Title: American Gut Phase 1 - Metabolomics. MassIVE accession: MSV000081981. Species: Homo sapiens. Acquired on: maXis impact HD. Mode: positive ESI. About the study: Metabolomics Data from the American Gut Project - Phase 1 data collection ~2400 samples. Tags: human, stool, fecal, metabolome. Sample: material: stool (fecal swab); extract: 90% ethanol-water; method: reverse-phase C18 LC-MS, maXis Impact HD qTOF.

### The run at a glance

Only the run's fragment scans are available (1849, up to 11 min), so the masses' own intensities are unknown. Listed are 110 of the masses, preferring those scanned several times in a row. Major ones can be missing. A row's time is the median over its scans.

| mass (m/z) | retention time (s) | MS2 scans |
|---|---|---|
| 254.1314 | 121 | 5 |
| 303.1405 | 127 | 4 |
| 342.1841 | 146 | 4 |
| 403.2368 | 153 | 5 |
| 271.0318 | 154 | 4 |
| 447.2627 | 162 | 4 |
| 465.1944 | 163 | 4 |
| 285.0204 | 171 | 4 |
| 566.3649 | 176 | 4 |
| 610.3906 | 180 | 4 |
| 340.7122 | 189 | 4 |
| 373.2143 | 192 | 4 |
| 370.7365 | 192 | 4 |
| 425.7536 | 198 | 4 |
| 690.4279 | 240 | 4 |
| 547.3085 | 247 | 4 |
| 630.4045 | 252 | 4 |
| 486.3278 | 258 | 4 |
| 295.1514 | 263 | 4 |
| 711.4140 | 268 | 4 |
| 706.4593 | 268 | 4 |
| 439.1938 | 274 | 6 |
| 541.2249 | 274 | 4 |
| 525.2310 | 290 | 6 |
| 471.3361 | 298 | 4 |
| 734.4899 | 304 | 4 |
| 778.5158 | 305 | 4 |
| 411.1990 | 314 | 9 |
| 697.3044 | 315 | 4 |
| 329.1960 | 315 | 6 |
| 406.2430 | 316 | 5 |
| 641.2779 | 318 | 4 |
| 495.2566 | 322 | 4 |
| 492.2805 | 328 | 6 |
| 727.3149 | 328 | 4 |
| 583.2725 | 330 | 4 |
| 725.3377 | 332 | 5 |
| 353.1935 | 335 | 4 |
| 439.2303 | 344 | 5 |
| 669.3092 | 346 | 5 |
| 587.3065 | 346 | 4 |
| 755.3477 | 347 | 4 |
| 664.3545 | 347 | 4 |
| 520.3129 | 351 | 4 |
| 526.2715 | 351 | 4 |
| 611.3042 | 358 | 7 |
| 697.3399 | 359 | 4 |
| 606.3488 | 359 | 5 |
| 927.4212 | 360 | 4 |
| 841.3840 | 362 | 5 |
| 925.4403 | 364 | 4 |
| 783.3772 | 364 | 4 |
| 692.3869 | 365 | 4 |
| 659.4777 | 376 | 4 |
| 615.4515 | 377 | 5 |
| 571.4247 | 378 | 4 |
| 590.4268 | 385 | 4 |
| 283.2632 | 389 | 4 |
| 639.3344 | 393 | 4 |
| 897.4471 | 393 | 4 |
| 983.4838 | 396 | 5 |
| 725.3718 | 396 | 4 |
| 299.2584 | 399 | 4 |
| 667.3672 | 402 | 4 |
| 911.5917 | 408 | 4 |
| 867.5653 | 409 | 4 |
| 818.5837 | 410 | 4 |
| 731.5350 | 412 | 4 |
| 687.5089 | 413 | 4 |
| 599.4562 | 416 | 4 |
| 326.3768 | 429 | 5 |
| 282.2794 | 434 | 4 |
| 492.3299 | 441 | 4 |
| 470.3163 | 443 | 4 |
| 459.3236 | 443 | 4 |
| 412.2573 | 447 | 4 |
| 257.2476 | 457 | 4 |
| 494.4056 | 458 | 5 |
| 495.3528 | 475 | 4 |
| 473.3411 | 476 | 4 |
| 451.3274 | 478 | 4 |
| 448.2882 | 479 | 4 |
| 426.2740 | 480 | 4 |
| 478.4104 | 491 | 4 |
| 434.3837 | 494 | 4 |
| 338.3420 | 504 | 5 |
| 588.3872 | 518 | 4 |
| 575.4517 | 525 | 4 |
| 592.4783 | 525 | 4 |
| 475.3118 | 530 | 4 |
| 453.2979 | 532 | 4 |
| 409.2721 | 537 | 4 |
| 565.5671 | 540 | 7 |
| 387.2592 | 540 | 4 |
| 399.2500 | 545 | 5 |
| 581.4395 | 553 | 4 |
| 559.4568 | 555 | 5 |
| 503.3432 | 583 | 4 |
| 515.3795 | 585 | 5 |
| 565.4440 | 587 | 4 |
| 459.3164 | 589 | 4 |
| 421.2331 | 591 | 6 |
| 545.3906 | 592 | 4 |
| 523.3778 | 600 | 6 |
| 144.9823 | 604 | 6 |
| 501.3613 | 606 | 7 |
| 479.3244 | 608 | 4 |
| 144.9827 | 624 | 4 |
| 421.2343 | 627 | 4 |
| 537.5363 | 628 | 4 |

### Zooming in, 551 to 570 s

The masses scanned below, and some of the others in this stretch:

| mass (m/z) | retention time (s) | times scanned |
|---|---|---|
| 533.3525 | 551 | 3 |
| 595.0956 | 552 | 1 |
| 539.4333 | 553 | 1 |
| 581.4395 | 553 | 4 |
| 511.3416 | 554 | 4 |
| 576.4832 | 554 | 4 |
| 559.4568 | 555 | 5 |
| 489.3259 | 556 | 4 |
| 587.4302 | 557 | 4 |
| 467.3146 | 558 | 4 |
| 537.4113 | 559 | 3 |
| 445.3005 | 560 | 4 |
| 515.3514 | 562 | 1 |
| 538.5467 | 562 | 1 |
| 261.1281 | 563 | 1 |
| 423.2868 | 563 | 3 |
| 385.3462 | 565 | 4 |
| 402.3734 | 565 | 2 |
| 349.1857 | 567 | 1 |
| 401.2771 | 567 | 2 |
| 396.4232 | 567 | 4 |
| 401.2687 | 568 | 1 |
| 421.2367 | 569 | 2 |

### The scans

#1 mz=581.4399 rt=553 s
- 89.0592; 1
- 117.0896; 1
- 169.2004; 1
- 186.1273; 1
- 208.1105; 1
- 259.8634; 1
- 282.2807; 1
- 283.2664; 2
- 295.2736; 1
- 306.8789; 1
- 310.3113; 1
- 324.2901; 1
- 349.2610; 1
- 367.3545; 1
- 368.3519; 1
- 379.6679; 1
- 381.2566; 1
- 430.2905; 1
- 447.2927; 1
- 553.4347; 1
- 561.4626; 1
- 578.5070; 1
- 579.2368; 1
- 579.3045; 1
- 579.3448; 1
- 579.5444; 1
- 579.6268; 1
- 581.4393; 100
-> Best ion formula, uncertain: C32H62NaO7+. This ion alone may not settle the call.

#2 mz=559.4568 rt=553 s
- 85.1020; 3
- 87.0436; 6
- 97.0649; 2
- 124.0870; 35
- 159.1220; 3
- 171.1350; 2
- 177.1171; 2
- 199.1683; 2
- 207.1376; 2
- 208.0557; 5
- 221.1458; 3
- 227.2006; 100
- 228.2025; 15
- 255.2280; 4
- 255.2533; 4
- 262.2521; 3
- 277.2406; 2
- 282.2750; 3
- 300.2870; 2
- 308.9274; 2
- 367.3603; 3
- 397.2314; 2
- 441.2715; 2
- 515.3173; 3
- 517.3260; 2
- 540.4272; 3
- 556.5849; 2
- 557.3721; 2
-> [M+H]+ of C32H62O7; a weak lead is CCCCCCCCCCCC(=O)OCCOCCOCCOCCOC(=O)CCCCCCCCCCC or something close to it. Estimated probability 0.64.

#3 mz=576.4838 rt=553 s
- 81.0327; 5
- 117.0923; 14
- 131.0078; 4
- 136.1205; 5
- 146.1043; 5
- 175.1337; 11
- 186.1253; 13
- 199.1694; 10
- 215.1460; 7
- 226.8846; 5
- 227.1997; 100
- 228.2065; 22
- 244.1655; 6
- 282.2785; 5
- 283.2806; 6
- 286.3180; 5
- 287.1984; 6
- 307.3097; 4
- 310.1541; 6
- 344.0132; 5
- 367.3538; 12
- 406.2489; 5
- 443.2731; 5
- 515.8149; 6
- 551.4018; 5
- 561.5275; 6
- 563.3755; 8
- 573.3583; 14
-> Comes out with scan 2, and the two masses fit one molecule, C32H62O7, as [M+H]+ there and [M+NH4]+ here. That would make the ion C32H66NO7+.
Chance of each structure for C32H62O7 [M+NH4]+: CCCCCCCCCCCC(=O)OCCOCCOCCOCCOC(=O)CCCCCCCCCCC, p=0.24 | other, p=0.76

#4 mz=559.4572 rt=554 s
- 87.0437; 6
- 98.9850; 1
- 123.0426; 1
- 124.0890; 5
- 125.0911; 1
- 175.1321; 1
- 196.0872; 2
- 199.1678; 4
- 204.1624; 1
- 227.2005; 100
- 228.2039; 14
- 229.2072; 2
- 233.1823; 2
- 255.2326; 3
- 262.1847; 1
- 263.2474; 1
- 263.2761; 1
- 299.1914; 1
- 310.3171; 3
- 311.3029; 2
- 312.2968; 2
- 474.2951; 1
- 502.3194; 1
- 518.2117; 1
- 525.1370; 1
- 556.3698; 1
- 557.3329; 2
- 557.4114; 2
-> Assigned product ions: 227.2005 C14H27O2+, 87.0437 C4H7O2+. [M+H]+ of C32H62O7; a weak lead is CCCCCCCCCCCC(=O)OCCOCCOCCOCCOC(=O)CCCCCCCCCCC or something close to it. Estimated probability 0.65.

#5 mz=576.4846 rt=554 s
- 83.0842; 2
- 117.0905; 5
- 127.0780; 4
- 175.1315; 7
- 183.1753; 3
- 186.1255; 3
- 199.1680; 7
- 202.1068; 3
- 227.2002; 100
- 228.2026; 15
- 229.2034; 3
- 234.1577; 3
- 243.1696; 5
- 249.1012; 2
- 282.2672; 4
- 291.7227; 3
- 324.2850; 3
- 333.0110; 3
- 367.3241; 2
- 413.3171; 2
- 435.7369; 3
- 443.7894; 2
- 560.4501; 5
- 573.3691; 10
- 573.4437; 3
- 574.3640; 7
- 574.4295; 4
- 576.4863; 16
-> Appears at about the same time as scan 2, and together they fit one molecule, C32H62O7, as [M+H]+ there and [M+NH4]+ here. That would make the ion C32H66NO7+.

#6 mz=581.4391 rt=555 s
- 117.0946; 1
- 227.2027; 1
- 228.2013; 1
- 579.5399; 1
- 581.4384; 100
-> Elutes with scan 2, and the two masses fit one molecule, C32H62O7, as [M+H]+ there and [M+Na]+ here. So this ion is probably C32H62NaO7+.

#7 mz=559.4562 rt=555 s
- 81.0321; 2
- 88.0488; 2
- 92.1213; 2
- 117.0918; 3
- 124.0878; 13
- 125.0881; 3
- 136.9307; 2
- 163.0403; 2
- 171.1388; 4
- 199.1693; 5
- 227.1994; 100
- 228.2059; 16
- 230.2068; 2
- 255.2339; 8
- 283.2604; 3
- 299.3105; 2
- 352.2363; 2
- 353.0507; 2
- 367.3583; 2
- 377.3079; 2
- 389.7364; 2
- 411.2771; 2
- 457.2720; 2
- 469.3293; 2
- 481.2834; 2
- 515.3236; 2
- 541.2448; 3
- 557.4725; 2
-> Ion formula C32H63O7+; adduct and structure open. This scan alone may not settle the call. Estimated probability 0.96.

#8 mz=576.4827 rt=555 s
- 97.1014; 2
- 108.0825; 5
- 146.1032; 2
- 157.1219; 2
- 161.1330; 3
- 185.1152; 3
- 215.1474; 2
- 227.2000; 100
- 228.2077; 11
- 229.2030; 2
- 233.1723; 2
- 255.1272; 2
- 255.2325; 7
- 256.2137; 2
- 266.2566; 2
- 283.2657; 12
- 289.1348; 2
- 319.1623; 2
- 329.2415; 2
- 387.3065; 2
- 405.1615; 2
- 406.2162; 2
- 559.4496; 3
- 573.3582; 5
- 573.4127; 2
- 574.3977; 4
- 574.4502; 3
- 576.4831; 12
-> Comes out with scan 2, and together they fit one molecule, C32H62O7, as [M+H]+ there and [M+NH4]+ here. That would make the ion C32H66NO7+.

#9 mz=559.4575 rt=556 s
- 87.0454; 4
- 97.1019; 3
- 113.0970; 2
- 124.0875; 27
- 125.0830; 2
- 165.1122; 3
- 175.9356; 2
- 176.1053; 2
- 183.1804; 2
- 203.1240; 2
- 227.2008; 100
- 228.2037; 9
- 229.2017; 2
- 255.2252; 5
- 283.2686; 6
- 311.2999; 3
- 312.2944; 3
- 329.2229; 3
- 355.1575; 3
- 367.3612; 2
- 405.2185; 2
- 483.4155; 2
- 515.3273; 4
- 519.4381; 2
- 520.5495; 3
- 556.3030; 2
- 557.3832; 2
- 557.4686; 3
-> C32H63O7+; most likely C32H62O7 as [M+H]+. No structure assigned. This scan alone may not settle the call. Estimated probability 0.84.
Chance of each structure: CCCCCCCCCCCC(=O)OCCOCCOCCOCCOC(=O)CCCCCCCCCCC as [M+H]+, p=0.45 | CCCCCCCCCCCC(=O)OCCOCCOCCOCCOCCOCCOCCCCCCCC as [M+H-H2O]+, p=0.07 | other, p=0.48

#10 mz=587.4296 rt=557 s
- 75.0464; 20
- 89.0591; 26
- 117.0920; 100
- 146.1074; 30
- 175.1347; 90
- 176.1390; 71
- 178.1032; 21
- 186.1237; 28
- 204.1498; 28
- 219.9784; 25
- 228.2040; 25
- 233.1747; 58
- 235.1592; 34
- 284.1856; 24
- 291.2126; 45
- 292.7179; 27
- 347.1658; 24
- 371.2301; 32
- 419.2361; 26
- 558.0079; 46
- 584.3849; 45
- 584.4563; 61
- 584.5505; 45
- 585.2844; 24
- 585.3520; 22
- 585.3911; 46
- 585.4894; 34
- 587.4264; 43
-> Fragments with one fitting formula: 89.0591 C4H9O2+. Often a marker: 89.0591 (polyethylene glycol unit); isomers are possible.

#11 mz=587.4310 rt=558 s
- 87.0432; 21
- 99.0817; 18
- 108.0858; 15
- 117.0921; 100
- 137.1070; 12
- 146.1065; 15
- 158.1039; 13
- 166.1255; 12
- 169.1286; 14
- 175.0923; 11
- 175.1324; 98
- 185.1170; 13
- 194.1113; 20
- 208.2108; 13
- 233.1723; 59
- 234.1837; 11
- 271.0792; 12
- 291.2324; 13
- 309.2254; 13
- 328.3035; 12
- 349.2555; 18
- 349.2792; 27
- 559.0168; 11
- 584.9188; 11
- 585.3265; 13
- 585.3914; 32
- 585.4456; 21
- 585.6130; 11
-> Fragments with one fitting formula: 137.1070 C8H13N2+, 87.0432 C4H7O2+.

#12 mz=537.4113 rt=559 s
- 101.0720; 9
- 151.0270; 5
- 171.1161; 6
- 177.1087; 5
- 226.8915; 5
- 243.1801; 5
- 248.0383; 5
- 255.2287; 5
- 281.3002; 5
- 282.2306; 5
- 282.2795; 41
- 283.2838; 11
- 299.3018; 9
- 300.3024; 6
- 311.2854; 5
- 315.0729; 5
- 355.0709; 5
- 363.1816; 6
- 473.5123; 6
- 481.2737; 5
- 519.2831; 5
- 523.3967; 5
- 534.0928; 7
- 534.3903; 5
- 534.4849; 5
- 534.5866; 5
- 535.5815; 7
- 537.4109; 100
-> Best ion formula, uncertain: C30H58NaO6+. This ion alone may not settle the call.

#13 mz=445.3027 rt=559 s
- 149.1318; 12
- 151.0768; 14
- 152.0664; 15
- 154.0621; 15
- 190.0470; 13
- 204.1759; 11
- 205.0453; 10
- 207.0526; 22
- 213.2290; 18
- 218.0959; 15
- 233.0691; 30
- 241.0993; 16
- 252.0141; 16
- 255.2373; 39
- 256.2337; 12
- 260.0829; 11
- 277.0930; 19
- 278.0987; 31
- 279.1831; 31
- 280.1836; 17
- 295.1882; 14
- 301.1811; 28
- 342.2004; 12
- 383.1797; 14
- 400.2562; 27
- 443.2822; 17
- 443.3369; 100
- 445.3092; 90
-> Fragments with one fitting formula: 149.1318 C11H17+.

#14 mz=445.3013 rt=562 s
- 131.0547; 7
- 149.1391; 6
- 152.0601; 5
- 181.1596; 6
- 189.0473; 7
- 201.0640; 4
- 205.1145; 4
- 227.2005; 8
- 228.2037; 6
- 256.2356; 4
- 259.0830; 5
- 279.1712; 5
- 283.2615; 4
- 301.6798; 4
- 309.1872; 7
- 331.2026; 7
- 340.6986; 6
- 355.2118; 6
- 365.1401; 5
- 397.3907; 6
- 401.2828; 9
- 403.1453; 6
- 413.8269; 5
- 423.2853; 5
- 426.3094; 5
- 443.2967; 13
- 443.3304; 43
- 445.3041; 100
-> Fragments with one fitting formula: 149.1391 C5H17N4O+.

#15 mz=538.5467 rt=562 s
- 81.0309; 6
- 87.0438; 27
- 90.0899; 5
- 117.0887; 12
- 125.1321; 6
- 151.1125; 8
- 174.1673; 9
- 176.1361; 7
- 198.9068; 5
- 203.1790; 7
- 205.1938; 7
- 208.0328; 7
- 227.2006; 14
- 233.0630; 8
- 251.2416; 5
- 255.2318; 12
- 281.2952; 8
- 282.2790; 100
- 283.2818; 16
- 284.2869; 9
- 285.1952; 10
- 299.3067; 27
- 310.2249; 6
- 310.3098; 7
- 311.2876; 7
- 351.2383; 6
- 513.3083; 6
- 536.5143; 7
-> Fragments with one fitting formula: 151.1125 C10H15O+, 125.1321 C9H17+, 87.0438 C4H7O2+.

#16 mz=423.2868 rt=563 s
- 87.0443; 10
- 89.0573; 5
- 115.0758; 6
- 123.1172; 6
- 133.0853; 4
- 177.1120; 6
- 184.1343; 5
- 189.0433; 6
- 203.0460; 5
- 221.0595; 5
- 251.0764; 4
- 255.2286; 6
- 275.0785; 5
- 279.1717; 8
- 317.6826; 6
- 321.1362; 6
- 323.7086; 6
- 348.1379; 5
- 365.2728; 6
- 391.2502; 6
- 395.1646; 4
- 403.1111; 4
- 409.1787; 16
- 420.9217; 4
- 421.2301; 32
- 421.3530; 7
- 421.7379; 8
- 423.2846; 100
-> Fragments with one fitting formula: 123.1172 C9H15+, 115.0758 C6H11O2+, 87.0443 C4H7O2+.

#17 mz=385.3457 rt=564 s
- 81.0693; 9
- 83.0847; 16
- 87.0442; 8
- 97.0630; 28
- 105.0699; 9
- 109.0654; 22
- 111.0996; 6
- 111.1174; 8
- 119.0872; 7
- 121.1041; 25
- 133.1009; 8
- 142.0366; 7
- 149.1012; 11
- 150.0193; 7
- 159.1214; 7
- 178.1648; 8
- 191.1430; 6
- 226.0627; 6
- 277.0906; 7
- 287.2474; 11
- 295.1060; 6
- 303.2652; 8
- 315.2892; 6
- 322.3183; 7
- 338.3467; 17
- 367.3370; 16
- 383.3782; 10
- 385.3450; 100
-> Fragment formulas: 367.3370 C27H43+, 111.1174 C8H15+, 109.0654 C7H9O+, 105.0699 C8H9+, 83.0847 C6H11+, 81.0693 C6H9+. Ion formula C27H45O+; adduct and structure open.

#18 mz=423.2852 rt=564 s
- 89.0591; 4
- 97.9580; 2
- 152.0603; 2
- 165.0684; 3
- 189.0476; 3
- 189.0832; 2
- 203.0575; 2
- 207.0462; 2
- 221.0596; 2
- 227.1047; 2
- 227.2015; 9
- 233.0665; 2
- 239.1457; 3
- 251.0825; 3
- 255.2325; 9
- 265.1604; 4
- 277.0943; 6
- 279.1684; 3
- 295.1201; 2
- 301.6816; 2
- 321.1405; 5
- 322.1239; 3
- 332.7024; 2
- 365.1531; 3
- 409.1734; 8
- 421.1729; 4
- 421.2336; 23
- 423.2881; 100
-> Fragments with one fitting formula: 89.0591 C4H9O2+. Often a marker: 89.0591 (polyethylene glycol unit); isomers are possible.

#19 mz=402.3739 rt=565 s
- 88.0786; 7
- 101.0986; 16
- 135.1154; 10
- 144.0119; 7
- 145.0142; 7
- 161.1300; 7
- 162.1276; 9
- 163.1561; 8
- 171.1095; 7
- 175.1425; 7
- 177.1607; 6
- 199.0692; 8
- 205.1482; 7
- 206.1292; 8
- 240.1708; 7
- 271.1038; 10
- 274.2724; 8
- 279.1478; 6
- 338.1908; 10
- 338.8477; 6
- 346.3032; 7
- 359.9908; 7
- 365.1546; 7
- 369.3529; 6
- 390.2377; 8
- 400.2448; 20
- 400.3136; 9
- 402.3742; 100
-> Best ion formula, uncertain: C27H48NO+. This scan alone may not settle the call.

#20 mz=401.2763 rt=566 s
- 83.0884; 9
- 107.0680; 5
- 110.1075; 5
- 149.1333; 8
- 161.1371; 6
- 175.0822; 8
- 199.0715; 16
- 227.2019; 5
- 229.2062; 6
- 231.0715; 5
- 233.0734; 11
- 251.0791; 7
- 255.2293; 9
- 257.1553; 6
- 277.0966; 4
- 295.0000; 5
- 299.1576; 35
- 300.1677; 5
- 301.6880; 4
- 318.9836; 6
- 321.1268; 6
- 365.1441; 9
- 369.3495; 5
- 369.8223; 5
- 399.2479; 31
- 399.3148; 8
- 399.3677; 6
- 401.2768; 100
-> No confident match or formula.

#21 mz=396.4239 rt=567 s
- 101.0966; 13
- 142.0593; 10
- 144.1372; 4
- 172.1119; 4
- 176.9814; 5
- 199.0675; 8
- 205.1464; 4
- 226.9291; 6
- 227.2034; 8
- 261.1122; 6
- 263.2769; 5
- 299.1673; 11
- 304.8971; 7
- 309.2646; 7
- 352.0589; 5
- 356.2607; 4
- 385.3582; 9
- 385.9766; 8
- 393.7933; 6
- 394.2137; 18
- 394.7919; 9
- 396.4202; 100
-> Fragments with one fitting formula: 172.1119 C12H14N+, 101.0966 C6H13O+.

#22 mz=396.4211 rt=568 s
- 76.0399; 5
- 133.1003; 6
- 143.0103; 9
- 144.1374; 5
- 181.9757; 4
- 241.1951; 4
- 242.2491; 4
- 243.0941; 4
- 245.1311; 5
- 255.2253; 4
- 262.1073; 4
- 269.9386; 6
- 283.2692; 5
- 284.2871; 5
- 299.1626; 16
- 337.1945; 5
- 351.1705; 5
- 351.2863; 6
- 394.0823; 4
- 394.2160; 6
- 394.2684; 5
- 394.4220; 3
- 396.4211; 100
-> Best ion formula, uncertain: C26H54NO+. This scan alone may not settle the call.

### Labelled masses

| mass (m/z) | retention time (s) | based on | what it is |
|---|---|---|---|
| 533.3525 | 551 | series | probably a PEG-type polymer or detergent, in a series with steps of C2H4O |
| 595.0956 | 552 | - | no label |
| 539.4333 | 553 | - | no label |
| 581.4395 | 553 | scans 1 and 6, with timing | probably [M+Na]+ of the molecule that gives 559.4568 (C32H62O7), usually a lab contaminant |
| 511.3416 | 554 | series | probably a PEG-type polymer or detergent, in a series with steps of C2H4O |
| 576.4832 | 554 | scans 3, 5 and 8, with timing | probably [M+NH4]+ of the molecule that gives 559.4568 (C32H62O7), usually a lab contaminant |
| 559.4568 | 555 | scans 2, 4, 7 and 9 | tentatively CCCCCCCCCCCC(=O)OCCOCCOCCOCCOC(=O)CCCCCCCCCCC or an isomer, C32H62O7 [M+H]+, usually a lab contaminant |
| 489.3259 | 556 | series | probably a PEG-type polymer or detergent, in a series with steps of C2H4O |
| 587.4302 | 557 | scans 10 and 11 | no label |
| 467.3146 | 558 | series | probably a PEG-type polymer or detergent, in a series with steps of C2H4O |
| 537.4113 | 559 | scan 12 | tentatively C30H58NaO6+ |
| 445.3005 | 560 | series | probably a PEG-type polymer or detergent, in a series with steps of C2H4O |
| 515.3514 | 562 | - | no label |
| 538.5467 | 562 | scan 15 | no label |
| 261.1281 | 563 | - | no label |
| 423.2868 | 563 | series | probably a PEG-type polymer or detergent, in a series with steps of C2H4O |
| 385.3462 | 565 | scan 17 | probably C27H45O+ |
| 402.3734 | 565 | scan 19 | tentatively C27H48NO+ |
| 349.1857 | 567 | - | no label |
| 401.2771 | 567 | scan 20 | no label |
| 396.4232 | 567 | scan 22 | tentatively C26H54NO+ |
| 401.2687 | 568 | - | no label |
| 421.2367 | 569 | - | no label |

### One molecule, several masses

- At 555 s, 3 masses probably come from one molecule, tentatively CCCCCCCCCCCC(=O)OCCOCCOCCOCCOC(=O)CCCCCCCCCCC or an isomer (C32H62O7), usually a lab contaminant: 559.4568 [M+H]+, 581.4395 [M+Na]+ and 576.4832 [M+NH4]+.